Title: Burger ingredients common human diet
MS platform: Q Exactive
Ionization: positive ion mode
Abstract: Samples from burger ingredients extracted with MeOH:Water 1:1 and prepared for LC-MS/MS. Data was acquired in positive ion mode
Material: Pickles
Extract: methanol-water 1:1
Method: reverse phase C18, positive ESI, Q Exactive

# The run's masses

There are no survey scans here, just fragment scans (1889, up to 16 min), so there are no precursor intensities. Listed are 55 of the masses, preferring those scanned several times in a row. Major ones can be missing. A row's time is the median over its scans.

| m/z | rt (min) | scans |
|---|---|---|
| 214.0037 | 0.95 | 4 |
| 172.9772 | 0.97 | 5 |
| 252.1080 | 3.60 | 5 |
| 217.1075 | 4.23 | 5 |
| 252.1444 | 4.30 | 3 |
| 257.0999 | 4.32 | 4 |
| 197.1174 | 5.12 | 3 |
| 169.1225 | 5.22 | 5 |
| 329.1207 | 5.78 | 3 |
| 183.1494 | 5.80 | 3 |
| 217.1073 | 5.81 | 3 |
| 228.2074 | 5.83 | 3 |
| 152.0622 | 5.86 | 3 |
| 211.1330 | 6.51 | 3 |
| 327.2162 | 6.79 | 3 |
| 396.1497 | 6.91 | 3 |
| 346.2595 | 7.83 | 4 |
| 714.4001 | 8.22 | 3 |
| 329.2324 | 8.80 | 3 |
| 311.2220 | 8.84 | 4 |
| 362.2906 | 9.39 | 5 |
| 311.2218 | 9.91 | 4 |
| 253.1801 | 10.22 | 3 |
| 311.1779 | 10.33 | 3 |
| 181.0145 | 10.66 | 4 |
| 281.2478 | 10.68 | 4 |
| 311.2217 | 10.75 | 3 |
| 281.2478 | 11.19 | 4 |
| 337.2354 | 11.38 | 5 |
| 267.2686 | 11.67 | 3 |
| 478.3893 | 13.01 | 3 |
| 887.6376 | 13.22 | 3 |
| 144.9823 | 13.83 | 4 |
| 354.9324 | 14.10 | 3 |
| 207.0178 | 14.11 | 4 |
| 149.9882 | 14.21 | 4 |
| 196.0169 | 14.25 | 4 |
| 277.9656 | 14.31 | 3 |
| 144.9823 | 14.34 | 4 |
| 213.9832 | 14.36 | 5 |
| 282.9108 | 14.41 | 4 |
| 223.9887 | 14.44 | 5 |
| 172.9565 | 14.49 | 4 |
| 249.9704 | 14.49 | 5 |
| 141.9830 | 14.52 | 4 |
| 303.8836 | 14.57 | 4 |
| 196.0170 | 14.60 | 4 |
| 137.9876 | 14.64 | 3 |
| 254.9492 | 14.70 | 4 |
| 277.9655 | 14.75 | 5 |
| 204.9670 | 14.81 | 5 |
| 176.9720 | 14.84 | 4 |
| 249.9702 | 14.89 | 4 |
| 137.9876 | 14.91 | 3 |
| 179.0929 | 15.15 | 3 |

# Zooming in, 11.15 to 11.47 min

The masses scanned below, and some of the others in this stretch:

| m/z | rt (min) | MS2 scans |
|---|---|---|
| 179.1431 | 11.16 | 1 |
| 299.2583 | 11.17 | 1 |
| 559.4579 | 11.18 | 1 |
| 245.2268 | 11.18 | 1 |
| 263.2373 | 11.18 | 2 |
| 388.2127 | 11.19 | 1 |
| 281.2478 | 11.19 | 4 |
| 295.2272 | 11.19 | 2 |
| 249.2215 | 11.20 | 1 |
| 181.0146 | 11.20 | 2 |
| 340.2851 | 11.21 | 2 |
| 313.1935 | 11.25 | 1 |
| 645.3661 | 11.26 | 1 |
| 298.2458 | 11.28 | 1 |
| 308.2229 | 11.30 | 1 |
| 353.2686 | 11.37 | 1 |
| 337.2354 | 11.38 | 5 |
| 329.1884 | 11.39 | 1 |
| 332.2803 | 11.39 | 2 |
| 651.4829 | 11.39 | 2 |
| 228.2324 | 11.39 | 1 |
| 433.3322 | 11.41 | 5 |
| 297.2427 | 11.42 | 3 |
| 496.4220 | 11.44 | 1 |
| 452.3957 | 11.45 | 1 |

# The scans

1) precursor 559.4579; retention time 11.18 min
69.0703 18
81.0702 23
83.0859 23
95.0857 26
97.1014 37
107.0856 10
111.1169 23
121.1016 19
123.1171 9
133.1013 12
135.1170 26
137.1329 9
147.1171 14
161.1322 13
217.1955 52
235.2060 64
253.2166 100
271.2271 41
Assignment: Tentative composition C32H63O7+.
Candidates for C32H62O7 [M+H]+, with the chance of each: O=C(O)CCCCCCCCC(O)CCCCCCOC(=O)CCCCCCCCC(O)CCCCCCO, p=7% | O=C(O)CCCCCCCCC(CCCCCCO)OC(=O)CCCCCCCCC(O)CCCCCCO, p=6% | other, p=87%
Assigned peaks: 69.0703 C5H9+ | 81.0702 C6H9+ | 83.0859 C6H11+ | 95.0857 C7H11+ | 97.1014 C7H13+ | 107.0856 C8H11+ | 111.1169 C8H15+ | 123.1171 C9H15+ | 133.1013 C10H13+ | 135.1170 C10H15+ | 137.1329 C10H17+ | 147.1171 C11H15+ | 161.1322 C12H17+ | 217.1955 C16H25+ | 235.2060 C16H27O+ | 253.2166 C16H29O2+ | 271.2271 C16H31O3+

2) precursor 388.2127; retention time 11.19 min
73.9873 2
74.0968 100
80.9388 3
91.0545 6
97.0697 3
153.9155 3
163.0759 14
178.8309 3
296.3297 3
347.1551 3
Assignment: The ion is C22H30NO5+. This scan alone may not settle the call.
Assigned peaks: 91.0545 C7H7+ | 163.0759 C10H11O2+

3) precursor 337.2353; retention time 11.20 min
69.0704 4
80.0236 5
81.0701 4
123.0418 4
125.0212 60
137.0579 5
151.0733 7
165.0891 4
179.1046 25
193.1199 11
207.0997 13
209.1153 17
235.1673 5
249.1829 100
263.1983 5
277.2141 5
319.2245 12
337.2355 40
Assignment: Tentative composition C18H34NaO4+. This scan alone may not settle the call.
Assigned peaks: 81.0701 C6H9+ | 123.0418 C5H8NaO2+ | 125.0212 C4H6NaO3+ | 137.0579 C6H10NaO2+ | 151.0733 C7H12NaO2+ | 165.0891 C8H14NaO2+ | 179.1046 C9H16NaO2+ | 193.1199 C10H18NaO2+ | 207.0997 C10H16NaO3+ | 209.1153 C10H18NaO3+ | 235.1673 C13H24NaO2+ | 249.1829 C14H26NaO2+ | 263.1983 C15H28NaO2+ | 277.2141 C16H30NaO2+ | 319.2245 C18H32NaO3+ | 337.2355 C18H34NaO4+ precursor

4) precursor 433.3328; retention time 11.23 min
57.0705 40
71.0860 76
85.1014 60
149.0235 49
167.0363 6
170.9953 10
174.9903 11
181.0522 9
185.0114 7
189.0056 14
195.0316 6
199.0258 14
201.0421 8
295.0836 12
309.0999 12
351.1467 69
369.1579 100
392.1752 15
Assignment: The ion is C27H45O4+. Some main peaks are unassigned, so the spectrum may be mixed.

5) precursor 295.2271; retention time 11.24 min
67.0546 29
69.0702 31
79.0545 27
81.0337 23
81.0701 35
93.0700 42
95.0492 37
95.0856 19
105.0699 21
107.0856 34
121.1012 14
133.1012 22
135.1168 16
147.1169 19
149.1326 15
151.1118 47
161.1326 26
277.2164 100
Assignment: Likely formula C18H30O3 ([M+H]+, ion C18H31O3+). Class: Fatty Acyls.
Assigned peaks: 67.0546 C5H7+ | 69.0702 C5H9+ | 79.0545 C6H7+ | 81.0337 C5H5O+ | 81.0701 C6H9+ | 93.0700 C7H9+ | 95.0492 C6H7O+ | 95.0856 C7H11+ | 105.0699 C8H9+ | 107.0856 C8H11+ | 133.1012 C10H13+ | 135.1168 C10H15+ | 147.1169 C11H15+ | 149.1326 C11H17+ | 151.1118 C10H15O+ | 161.1326 C12H17+ | 277.2164 C18H29O2+

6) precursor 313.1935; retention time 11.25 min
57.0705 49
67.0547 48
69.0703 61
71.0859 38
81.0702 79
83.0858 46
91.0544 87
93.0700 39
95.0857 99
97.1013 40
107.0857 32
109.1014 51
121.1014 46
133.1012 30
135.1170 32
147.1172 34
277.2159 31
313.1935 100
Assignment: Losses from the precursor: HCl to 277.2159. Small ions: 147.1172 C11H15+, 135.1170 C10H15+, 133.1012 C10H13+, 109.1014 C8H13+, 107.0857 C8H11+, 97.1013 C7H13+, 95.0857 C7H11+, 93.0700 C7H9+, 91.0544 C7H7+, 83.0858 C6H11+, 81.0702 C6H9+, 71.0859 C5H11+, 69.0703 C5H9+, 67.0547 C5H7+, 57.0705 C4H9+. Tentative formulas, best first: C17H30O3P+, score 0.10. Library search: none.

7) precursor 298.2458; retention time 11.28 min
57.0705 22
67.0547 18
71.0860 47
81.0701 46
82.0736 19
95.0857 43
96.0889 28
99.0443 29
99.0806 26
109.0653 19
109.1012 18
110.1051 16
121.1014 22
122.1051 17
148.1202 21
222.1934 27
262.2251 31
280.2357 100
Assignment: The ion is C18H33O3+. What was isolated is the M+1 isotope of that ion.

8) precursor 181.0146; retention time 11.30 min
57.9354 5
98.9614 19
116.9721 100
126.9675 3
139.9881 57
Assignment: Reads as inorganic or metal-containing ion.

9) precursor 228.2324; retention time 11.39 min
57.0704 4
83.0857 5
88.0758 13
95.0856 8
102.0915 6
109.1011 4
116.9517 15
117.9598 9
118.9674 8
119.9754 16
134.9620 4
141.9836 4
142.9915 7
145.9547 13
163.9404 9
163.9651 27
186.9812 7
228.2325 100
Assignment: The ion is C14H30NO+.

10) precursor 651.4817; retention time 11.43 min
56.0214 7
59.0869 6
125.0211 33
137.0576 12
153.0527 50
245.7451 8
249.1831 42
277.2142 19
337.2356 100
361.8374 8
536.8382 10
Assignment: Tentative composition C36H68NaO8+.
Assigned peaks: 125.0211 C4H6NaO3+ | 137.0576 C6H10NaO2+ | 153.0527 C6H10NaO3+ | 249.1831 C14H26NaO2+ | 277.2142 C16H30NaO2+ | 337.2356 C18H34NaO4+

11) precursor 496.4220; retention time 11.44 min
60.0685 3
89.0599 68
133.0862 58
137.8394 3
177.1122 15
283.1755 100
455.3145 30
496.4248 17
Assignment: Likely formula C26H54O7 ([M+NH4]+, ion C26H58NO7+). Class: Organooxygen compounds.
Assigned peaks: 283.1755 C12H27O7+ | 496.4248 C26H58NO7+ precursor

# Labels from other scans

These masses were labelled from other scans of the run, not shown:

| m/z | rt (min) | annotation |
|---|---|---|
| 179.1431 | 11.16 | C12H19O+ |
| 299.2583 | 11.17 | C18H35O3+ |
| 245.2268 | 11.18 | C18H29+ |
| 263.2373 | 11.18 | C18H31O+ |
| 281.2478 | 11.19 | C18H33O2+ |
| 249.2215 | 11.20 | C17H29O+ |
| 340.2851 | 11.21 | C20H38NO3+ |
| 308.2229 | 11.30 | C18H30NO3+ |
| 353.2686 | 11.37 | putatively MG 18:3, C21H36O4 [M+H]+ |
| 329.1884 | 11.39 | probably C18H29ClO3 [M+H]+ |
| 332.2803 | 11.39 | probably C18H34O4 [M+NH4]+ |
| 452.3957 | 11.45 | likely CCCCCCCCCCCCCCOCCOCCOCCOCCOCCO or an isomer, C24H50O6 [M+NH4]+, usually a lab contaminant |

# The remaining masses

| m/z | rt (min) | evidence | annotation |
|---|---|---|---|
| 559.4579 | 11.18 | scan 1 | tentatively C32H63O7+ |
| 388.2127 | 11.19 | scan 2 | probably C22H30NO5+ |
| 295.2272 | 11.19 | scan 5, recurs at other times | probably C18H30O3 [M+H]+ (perhaps background, or a peak's tail) |
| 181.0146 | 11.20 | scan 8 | probably an inorganic or metal-containing ion |
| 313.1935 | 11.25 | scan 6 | unknown |
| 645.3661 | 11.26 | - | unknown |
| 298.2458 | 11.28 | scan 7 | perhaps an isotope peak of C18H33O3+ |
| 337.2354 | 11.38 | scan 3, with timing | probably [M+Na]+ of the molecule that gives 332.2803 (C18H34O4) |
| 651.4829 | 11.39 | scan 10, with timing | probably [2M+Na]+ of the molecule that gives 332.2803 (C18H34O4) |
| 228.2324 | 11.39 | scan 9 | probably C14H30NO+ |
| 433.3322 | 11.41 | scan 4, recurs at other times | probably C27H45O4+ (the spectrum may be mixed) (perhaps background, or a peak's tail) |
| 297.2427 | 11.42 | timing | probably [M+H-H2O]+ of the molecule that gives 332.2803 (C18H34O4) |
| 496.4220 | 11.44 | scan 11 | probably C26H54O7 [M+NH4]+ |

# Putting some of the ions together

- At 11.39 min, 4 masses probably come from one molecule, C18H34O4: 332.2803 [M+NH4]+, 337.2354 [M+Na]+, 297.2427 [M+H-H2O]+ and 651.4829 [2M+Na]+.